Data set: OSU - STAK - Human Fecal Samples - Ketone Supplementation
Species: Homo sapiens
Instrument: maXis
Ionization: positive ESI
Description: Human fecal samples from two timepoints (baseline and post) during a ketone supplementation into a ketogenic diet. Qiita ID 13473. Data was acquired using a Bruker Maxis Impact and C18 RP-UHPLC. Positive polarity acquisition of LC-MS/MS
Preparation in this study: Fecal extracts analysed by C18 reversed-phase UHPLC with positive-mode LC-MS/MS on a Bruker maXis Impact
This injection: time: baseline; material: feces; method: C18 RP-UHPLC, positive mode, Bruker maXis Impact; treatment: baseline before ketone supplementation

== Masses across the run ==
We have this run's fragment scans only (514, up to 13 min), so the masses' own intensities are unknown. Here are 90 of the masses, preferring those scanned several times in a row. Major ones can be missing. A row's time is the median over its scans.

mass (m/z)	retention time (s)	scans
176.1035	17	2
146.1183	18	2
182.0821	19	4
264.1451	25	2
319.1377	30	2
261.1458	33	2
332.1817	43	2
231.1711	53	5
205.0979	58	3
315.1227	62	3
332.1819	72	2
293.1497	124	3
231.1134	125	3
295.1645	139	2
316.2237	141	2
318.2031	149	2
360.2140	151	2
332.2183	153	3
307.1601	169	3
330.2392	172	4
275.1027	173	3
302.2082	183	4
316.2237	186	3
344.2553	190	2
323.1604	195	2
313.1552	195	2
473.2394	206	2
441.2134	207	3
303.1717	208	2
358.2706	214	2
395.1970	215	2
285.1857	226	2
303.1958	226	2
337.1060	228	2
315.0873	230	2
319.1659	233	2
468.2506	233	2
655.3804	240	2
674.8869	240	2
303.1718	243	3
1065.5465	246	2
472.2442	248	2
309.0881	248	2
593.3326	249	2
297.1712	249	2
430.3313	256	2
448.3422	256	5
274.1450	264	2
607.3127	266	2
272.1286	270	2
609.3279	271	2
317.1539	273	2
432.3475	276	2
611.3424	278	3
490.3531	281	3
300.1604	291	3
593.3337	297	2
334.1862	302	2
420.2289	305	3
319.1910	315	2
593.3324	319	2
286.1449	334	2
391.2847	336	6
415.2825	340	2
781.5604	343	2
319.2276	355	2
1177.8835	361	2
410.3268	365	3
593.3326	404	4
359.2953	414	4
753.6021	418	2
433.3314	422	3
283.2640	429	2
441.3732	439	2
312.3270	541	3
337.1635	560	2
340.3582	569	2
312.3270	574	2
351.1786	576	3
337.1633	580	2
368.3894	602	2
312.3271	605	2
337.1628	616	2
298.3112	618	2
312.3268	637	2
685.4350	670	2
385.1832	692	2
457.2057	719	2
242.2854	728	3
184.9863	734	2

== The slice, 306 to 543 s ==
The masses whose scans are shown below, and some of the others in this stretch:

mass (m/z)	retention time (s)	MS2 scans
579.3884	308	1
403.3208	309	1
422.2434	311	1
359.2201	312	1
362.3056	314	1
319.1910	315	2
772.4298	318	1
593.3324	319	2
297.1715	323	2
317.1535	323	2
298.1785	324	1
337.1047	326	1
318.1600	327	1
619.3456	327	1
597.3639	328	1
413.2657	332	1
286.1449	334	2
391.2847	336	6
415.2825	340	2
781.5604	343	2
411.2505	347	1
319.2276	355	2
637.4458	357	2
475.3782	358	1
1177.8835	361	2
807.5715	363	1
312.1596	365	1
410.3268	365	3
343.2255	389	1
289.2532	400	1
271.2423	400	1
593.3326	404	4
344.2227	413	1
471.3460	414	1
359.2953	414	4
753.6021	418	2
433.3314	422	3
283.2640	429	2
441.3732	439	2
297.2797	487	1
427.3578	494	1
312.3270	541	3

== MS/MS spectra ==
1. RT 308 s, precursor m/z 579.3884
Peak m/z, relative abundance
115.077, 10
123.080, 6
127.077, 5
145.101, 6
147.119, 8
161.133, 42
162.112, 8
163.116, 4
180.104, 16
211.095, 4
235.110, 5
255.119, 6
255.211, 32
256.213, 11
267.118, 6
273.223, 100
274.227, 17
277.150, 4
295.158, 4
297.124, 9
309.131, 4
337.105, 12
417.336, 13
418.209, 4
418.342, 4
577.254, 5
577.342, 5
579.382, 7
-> Tentatively Timosaponin a1, CC1CCC2(OC1)OC1CC3C4CCC5CC(OC6OC(CO)C(O)C(O)C6O)CCC5(C)C4CCC3(C)C1C2C or a related isomer (C33H54O8, [M+H]+).
Candidates, with the chance of each: Timosaponin a1, CC1CCC2(OC1)OC1CC3C4CCC5CC(OC6OC(CO)C(O)C(O)C6O)CCC5(C)C4CCC3(C)C1C2C as [M+H]+: 0.10; Asparagoside B, CC(CCC1(O)OC2CC3C4CCC5CC(O)CCC5(C)C4CCC3(C)C2C1C)COC1OC(CO)C(O)C(O)C1O as [M+H-H2O]+: 0.07; other: 0.83
Peak formulas, by exact mass: 115.077 C6H11O2+; 123.080 C8H11O+; 127.077 C7H11O2+; 145.101 C11H13+; 161.133 C12H17+; 211.095 C11H15O4+; 255.119 C20H15+; 255.211 C19H27+; 267.118 C21H15+; 273.223 C19H29O+; 417.336 C27H45O3+

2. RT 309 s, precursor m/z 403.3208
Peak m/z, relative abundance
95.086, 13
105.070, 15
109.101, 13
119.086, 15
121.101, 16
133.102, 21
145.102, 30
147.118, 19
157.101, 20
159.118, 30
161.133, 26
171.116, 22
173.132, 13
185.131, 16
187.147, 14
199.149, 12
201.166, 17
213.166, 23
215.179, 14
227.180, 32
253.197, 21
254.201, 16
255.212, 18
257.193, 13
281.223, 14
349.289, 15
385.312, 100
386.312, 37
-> C26H43O3+; most likely C26H46O5 as [M+H-2H2O]+. No structure assigned.
Candidates for C26H46O5 [M+H-2H2O]+, with the chance of each: CC(CCC(O)CCO)C1CCC2C3C(O)CC4CC(O)CCC4(C)C3CC(O)C12C: 0.28; CC(CCCC(O)CO)C1CCC2C3C(O)CC4CC(O)CCC4(C)C3CC(O)C12C (in silico): 0.12; CC(CC(O)CCCO)C1CCC2C3C(O)CC4CC(O)CCC4(C)C3CC(O)C12C: 0.09; CC(O)C(O)CCC(C)C1CCC2C3C(O)CC4CC(O)CCC4(C)C3CC(O)C12C: 0.04; other: 0.47
Peak formulas, by exact mass: 95.086 C7H11+; 105.070 C8H9+; 109.101 C8H13+; 119.086 C9H11+; 121.101 C9H13+; 133.102 C10H13+; 145.102 C11H13+; 147.118 C11H15+; 157.101 C12H13+; 159.118 C12H15+; 161.133 C12H17+; 171.116 C13H15+; 173.132 C13H17+; 185.131 C14H17+; 187.147 C14H19+; 199.149 C15H19+; 201.166 C15H21+; 215.179 C16H23+; 227.180 C17H23+; 255.212 C19H27+; 257.193 C18H25O+; 349.289 C26H37+ (loss of 3 H2O); 385.312 C26H41O2+ (loss of H2O)

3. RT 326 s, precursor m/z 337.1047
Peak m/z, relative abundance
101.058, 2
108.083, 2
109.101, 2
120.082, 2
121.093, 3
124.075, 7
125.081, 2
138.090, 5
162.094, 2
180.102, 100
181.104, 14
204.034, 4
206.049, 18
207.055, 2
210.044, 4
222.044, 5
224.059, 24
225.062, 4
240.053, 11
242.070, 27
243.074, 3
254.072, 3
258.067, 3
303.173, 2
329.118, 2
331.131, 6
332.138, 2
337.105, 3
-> Composition C18H18NaO5+; not identified further. Another ion of the same compound would help confirm this. Some main peaks are unassigned, so the spectrum may be mixed.

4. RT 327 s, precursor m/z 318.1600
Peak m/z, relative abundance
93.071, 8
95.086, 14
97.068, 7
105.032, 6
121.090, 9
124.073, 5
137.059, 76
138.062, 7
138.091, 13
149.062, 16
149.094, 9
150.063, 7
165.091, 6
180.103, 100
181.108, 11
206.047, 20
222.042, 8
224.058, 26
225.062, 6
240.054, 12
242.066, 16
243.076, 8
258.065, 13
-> Fragments with one fitting formula: 95.086 C7H11+, 93.071 C7H9+.

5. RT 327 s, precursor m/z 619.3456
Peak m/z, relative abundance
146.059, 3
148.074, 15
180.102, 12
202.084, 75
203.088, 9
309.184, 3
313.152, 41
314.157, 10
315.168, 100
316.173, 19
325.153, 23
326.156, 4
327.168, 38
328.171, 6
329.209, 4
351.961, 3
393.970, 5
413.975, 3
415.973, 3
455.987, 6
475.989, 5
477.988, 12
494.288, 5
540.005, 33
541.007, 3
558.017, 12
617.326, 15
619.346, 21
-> Likely Stercobilinogen, CCC1C(=O)NC(Cc2[nH]c(Cc3[nH]c(CC4NC(=O)C(C)C4CC)c(C)c3CCC(=O)O)c(CCC(=O)O)c2C)C1C (C33H48N4O6, [M+Na]+). A better scan would help confirm this.
Candidates for C33H48N4O6 [M+Na]+, with the chance of each: Stercobilinogen, CCC1C(=O)NC(Cc2[nH]c(Cc3[nH]c(CC4NC(=O)C(C)C4CC)c(C)c3CCC(=O)O)c(CCC(=O)O)c2C)C1C: 0.70; other: 0.30
Peak formulas, by exact mass: 148.074 C7H11NNaO+; 180.102 C10H14NO2+; 619.346 C33H48N4NaO6+ precursor

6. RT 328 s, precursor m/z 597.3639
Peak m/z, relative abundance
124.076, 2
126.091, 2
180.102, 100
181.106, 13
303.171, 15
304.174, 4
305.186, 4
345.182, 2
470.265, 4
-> Elutes with scan 5, and the two masses fit one molecule, C33H48N4O6, as [M+Na]+ there and [M+H]+ here. [M+H]+ of C33H48N4O6; best candidate, uncertain: Stercobilinogen, CCC1C(=O)NC(Cc2[nH]c(Cc3[nH]c(CC4NC(=O)C(C)C4CC)c(C)c3CCC(=O)O)c(CCC(=O)O)c2C)C1C. Class: Tetrapyrroles and derivatives.
Candidates for C33H48N4O6 [M+H]+, with the chance of each: Stercobilinogen, CCC1C(=O)NC(Cc2[nH]c(Cc3[nH]c(CC4NC(=O)C(C)C4CC)c(C)c3CCC(=O)O)c(CCC(=O)O)c2C)C1C: 0.70; other: 0.30
Peak formulas, by exact mass: 180.102 C10H14NO2+; 303.171 C17H23N2O3+; 305.186 C17H25N2O3+

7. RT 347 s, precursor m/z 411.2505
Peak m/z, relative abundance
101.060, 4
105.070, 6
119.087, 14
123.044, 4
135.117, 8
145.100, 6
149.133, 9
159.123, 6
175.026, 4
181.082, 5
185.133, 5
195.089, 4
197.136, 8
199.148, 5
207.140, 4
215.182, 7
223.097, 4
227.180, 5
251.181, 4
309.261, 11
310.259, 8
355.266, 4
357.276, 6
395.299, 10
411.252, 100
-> Tentative composition C24H36NaO4+. A better scan would help confirm this.
Candidates for C24H36O4 [M+Na]+, with the chance of each: CC(=O)C12OC(C)(C)OC1CC1C3CC=C4CC(O)CCC4(C)C3CCC12C: 0.07; CC(=O)OCC(=O)C1C(C)CC2C3CC=C4CC(O)CCC4(C)C3CCC21C: 0.04; other: 0.89
Peak formulas, by exact mass: 101.060 C5H9O2+; 105.070 C8H9+; 119.087 C9H11+; 123.044 C7H7O2+; 135.117 C10H15+; 149.133 C11H17+; 185.133 C14H17+; 199.148 C15H19+; 207.140 C13H19O2+; 223.097 C12H15O4+; 227.180 C17H23+; 251.181 C19H23+; 309.261 C23H33+; 411.252 C24H36NaO4+ precursor

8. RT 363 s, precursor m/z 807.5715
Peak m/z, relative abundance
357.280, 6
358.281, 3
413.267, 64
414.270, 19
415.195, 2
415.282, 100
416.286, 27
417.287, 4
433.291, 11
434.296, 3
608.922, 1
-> Composition C48H80NaO8+; not identified further. Class: Steroids and steroid derivatives.

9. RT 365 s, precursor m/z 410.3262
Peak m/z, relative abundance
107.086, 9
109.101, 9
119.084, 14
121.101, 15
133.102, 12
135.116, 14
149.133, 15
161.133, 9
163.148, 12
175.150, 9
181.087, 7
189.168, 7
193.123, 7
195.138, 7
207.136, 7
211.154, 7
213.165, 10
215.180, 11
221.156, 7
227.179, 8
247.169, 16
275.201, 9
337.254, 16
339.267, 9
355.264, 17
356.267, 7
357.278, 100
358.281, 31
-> Composition C24H44NO4+; not identified further. Class: Steroids and steroid derivatives.
Candidates for C24H40O4 [M+NH4]+, with the chance of each: Deoxycholic acid, CC(CCC(=O)O)C1CCC2C3CCC4CC(O)CCC4(C)C3CC(O)C12C: 0.07; Avideoxycholic acid, CC(CCC(=O)O)C1C(O)CC2C3CCC4CC(O)CCC4(C)C3CCC21C: 0.03; ChenoDeoxyCholic acid, CC(CCC(=O)O)C1CCC2C3C(O)CC4CC(O)CCC4(C)C3CCC12C: 0.03; other: 0.87
Peak formulas, by exact mass: 107.086 C8H11+; 109.101 C8H13+; 119.084 C9H11+; 121.101 C9H13+; 133.102 C10H13+; 135.116 C10H15+; 149.133 C11H17+; 161.133 C12H17+; 163.148 C12H19+; 181.087 C10H13O3+; 193.123 C12H17O2+; 195.138 C12H19O2+; 213.165 C16H21+; 215.180 C16H23+; 339.267 C24H35O+; 357.278 C24H37O2+ (loss of 2 H2O + NH3)

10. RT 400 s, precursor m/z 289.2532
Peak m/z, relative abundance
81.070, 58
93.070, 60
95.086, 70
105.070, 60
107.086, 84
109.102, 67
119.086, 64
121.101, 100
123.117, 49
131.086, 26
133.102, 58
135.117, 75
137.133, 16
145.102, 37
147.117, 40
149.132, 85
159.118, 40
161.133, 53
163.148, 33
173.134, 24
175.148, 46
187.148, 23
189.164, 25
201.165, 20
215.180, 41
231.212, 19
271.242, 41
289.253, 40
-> Composition C20H33O+; not identified further.
Peak formulas, by exact mass: 81.070 C6H9+; 93.070 C7H9+; 95.086 C7H11+; 105.070 C8H9+; 107.086 C8H11+; 109.102 C8H13+; 119.086 C9H11+; 121.101 C9H13+; 123.117 C9H15+; 131.086 C10H11+; 133.102 C10H13+; 135.117 C10H15+; 137.133 C10H17+; 145.102 C11H13+; 147.117 C11H15+; 149.132 C11H17+; 159.118 C12H15+; 161.133 C12H17+; 163.148 C12H19+; 173.134 C13H17+; 175.148 C13H19+; 187.148 C14H19+; 189.164 C14H21+; 201.165 C15H21+ (loss of C5H12O); 215.180 C16H23+ (loss of C4H10O); 231.212 C17H27+ (loss of C3H6O); 271.242 C20H31+ (loss of H2O); 289.253 C20H33O+ precursor

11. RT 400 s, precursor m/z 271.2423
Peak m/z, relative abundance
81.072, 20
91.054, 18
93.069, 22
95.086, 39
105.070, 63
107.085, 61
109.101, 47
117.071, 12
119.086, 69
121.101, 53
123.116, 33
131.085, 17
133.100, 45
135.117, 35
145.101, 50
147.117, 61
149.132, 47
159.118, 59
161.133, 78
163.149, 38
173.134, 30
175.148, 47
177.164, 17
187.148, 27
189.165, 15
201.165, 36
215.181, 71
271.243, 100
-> Tentative composition C20H31+.
Peak formulas, by exact mass: 91.054 C7H7+; 93.069 C7H9+; 95.086 C7H11+; 105.070 C8H9+; 107.085 C8H11+; 109.101 C8H13+; 117.071 C9H9+; 119.086 C9H11+; 121.101 C9H13+; 131.085 C10H11+; 133.100 C10H13+; 135.117 C10H15+; 145.101 C11H13+; 147.117 C11H15+; 149.132 C11H17+; 159.118 C12H15+; 161.133 C12H17+; 163.149 C12H19+; 173.134 C13H17+ (loss of C7H14); 175.148 C13H19+ (loss of C7H12); 177.164 C13H21+ (loss of C7H10); 187.148 C14H19+ (loss of C6H12); 189.165 C14H21+ (loss of C6H10); 201.165 C15H21+ (loss of C5H10); 215.181 C16H23+ (loss of C4H8); 271.243 C20H31+ precursor

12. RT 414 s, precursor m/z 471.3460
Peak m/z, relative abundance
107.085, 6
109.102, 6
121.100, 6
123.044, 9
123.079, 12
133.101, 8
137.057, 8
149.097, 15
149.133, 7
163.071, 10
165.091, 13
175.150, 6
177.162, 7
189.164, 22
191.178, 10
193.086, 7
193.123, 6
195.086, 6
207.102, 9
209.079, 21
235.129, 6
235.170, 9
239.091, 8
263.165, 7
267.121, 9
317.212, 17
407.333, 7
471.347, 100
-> Tentative composition C30H47O4+.
Candidates for C30H46O4 [M+H]+, with the chance of each: enoxolone, CC1(C(=O)O)CCC2(C)CCC3(C)C(=CC(=O)C4C5(C)CCC(O)C(C)(C)C5CCC43C)C2C1: 0.28; Obtusilin, CC1CCC2(C(=O)O)CCC3(C)C(=CC(=O)C4C5(C)CCC(O)C(C)(C)C5CCC43C)C2C1C: 0.03; CC1(C)CCC2(C(=O)O)CCC3(C)C(=CC(=O)C4C5(C)CCC(O)C(C)(C)C5CCC43C)C2C1: 0.03; CC1(OC=O)CCC2(C)CCC3(C)C(=CC(=O)C4C5(C)CCC(O)C(C)(C)C5CCC43C)C2C1: 0.03; other: 0.63
Peak formulas, by exact mass: 107.085 C8H11+; 109.102 C8H13+; 123.044 C7H7O2+; 133.101 C10H13+; 149.097 C10H13O+; 149.133 C11H17+; 165.091 C10H13O2+; 175.150 C13H19+; 189.164 C14H21+; 191.178 C14H23+; 193.086 C11H13O3+; 193.123 C12H17O2+; 207.102 C12H15O3+; 235.170 C15H23O2+; 263.165 C16H23O3+; 317.212 C20H29O3+; 407.333 C29H43O+ (loss of CH2O2 + H2O); 471.347 C30H47O4+ precursor

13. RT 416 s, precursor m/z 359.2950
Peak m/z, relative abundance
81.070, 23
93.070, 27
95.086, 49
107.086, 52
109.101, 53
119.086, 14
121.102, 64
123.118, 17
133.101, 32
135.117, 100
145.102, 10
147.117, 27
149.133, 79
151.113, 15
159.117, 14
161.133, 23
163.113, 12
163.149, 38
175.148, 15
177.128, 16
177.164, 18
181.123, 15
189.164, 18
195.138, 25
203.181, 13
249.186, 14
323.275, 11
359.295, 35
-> Composition C24H39O2+; not identified further. Class: Steroids and steroid derivatives.
Peak formulas, by exact mass: 81.070 C6H9+; 93.070 C7H9+; 95.086 C7H11+; 107.086 C8H11+; 109.101 C8H13+; 119.086 C9H11+; 121.102 C9H13+; 123.118 C9H15+; 133.101 C10H13+; 135.117 C10H15+; 145.102 C11H13+; 147.117 C11H15+; 149.133 C11H17+; 151.113 C10H15O+; 159.117 C12H15+; 161.133 C12H17+; 163.113 C11H15O+; 163.149 C12H19+; 175.148 C13H19+; 177.128 C12H17O+; 177.164 C13H21+; 181.123 C11H17O2+; 189.164 C14H21+; 195.138 C12H19O2+; 203.181 C15H23+; 249.186 C16H25O2+; 323.275 C24H35+ (loss of 2 H2O); 359.295 C24H39O2+ precursor

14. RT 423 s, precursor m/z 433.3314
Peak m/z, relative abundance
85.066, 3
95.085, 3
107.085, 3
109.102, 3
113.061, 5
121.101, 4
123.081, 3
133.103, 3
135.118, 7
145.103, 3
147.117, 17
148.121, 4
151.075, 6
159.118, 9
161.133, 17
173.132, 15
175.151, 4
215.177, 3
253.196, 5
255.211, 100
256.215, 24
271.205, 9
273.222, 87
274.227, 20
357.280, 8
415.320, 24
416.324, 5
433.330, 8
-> Tentatively Barbourgenin, CC1C2C(CC3C4CCC5CC(O)CCC5(C)C4CCC32C)OC12CCC(CO)CO2 or a related isomer (C27H44O4, [M+H]+).
Peak formulas, by exact mass: 113.061 C6H9O2+; 121.101 C9H13+; 135.118 C10H15+; 147.117 C11H15+; 151.075 C9H11O2+; 159.118 C12H15+; 161.133 C12H17+; 173.132 C13H17+; 255.211 C19H27+; 271.205 C19H27O+; 273.222 C19H29O+; 357.280 C24H37O2+ (loss of C3H8O2); 415.320 C27H43O3+ (loss of H2O); 433.330 C27H45O4+ precursor

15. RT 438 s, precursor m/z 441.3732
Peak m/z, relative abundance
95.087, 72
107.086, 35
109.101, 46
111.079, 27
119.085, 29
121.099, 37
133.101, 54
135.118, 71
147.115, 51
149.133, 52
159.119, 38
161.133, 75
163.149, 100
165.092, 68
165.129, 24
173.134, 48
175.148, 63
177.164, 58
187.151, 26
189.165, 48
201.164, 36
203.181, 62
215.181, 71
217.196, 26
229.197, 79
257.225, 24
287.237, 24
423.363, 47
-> Putatively Soyaspongenol C (C30H48O2, [M+H]+): CC1(C)C=CC2(C)CCC3(C)C(=CCC4C5(C)CCC(O)C(C)(CO)C5CCC43C)C2C1. Compound class: Lipids and lipid-like molecules > Prenol lipids.
Peak formulas, by exact mass: 95.087 C7H11+; 107.086 C8H11+; 109.101 C8H13+; 111.079 C7H11O+; 119.085 C9H11+; 133.101 C10H13+; 135.118 C10H15+; 149.133 C11H17+; 159.119 C12H15+; 161.133 C12H17+; 163.149 C12H19+; 175.148 C13H19+; 177.164 C13H21+; 189.165 C14H21+; 201.164 C15H21+; 203.181 C15H23+; 215.181 C16H23+; 217.196 C16H25+; 229.197 C17H25+; 257.225 C19H29+; 423.363 C30H47O+ (loss of H2O)

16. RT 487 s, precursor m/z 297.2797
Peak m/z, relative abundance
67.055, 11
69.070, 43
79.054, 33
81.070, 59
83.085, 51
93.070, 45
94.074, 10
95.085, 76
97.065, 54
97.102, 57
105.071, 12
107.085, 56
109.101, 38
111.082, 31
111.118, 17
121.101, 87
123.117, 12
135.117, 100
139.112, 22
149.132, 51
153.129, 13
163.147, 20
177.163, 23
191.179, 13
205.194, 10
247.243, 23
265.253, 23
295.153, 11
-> C19H37O2+; most likely C19H36O2 as [M+H]+. No structure assigned. Class: Fatty Acyls.
Peak formulas, by exact mass: 67.055 C5H7+; 69.070 C5H9+; 79.054 C6H7+; 81.070 C6H9+; 83.085 C6H11+; 93.070 C7H9+; 95.085 C7H11+; 97.065 C6H9O+; 97.102 C7H13+; 105.071 C8H9+; 107.085 C8H11+; 109.101 C8H13+; 111.118 C8H15+; 121.101 C9H13+; 123.117 C9H15+; 135.117 C10H15+; 139.112 C9H15O+; 149.132 C11H17+; 247.243 C18H31+; 265.253 C18H33O+ (loss of CH4O)

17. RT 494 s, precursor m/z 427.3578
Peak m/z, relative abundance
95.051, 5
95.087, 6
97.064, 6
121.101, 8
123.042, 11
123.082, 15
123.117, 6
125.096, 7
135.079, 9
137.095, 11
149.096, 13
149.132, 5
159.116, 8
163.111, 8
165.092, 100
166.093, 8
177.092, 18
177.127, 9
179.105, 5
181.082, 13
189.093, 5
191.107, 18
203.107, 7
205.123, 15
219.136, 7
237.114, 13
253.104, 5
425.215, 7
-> Composition C29H47O2+; not identified further.
Candidates for C29H46O2 [M+H]+, with the chance of each: CC(C)=CCCC(C)CCCC(C)=CCCC1(C)CCc2c(C)c(O)c(C)c(C)c2O1 (in silico): 0.15; C=CC(C(C)CCC=C(C)CCCC(C)C)C1(C)CCc2c(C)c(O)c(C)c(C)c2O1: 0.03; other: 0.82
Peak formulas, by exact mass: 95.087 C7H11+; 97.064 C6H9O+; 121.101 C9H13+; 123.082 C8H11O+; 123.117 C9H15+; 125.096 C8H13O+; 149.096 C10H13O+; 149.132 C11H17+; 159.116 C12H15+; 163.111 C11H15O+; 165.092 C10H13O2+; 177.092 C11H13O2+; 177.127 C12H17O+; 191.107 C12H15O2+; 203.107 C13H15O2+; 205.123 C13H17O2+

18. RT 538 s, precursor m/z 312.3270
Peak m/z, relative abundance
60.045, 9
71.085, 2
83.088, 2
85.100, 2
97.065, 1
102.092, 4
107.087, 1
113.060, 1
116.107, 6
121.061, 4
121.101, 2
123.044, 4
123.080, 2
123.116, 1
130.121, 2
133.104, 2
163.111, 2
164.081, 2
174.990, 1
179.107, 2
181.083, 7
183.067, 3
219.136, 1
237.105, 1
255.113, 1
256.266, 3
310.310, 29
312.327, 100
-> C20H42NO+; most likely C20H41NO as [M+H]+. No structure assigned.

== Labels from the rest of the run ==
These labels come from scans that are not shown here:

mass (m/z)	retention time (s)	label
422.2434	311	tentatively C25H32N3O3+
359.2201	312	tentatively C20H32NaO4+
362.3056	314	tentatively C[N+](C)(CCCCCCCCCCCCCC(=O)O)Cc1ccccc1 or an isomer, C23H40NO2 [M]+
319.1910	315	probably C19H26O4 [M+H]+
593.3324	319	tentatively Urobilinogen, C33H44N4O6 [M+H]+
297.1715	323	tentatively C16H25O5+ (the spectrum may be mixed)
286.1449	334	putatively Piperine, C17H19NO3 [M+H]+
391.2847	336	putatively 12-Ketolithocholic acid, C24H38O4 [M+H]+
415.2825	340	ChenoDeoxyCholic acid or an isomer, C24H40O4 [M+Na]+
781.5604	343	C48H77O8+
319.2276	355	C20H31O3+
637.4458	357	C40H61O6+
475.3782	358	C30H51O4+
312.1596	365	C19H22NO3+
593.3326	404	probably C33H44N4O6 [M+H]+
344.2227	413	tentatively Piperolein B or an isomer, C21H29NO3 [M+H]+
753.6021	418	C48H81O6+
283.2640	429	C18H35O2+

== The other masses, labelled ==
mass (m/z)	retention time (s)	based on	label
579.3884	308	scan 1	tentatively Timosaponin a1 or an isomer, C33H54O8 [M+H]+
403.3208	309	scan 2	probably C26H46O5 [M+H-2H2O]+
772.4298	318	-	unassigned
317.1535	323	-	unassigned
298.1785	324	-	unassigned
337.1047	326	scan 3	probably C18H18NaO5+ (the spectrum may be mixed)
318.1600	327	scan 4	unassigned
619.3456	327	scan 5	likely Stercobilinogen, C33H48N4O6 [M+Na]+
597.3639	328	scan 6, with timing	probably [M+H]+ of the molecule that gives 619.3456 (likely Stercobilinogen)
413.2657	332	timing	probably [M+Na]+ of the molecule that gives 391.2847 (putatively 12-Ketolithocholic acid)
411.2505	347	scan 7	tentatively C24H36NaO4+
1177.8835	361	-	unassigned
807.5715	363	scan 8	C48H80NaO8+
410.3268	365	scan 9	C24H44NO4+
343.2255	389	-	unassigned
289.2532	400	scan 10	C20H33O+
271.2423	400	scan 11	tentatively C20H31+
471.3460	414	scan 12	tentatively C30H47O4+
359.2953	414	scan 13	C24H39O2+
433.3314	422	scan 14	tentatively Barbourgenin or an isomer, C27H44O4 [M+H]+
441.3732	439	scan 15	putatively Soyaspongenol C, C30H48O2 [M+H]+
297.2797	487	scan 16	probably C19H36O2 [M+H]+
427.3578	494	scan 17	C29H47O2+
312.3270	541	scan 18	probably C20H41NO [M+H]+

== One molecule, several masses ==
- At 327 s, 2 masses probably come from one molecule, likely Stercobilinogen (C33H48N4O6): 619.3456 [M+Na]+ and 597.3639 [M+H]+.
- At 336 s, 2 masses probably come from one molecule, putatively 12-Ketolithocholic acid (C24H38O4): 391.2847 [M+H]+ and 413.2657 [M+Na]+.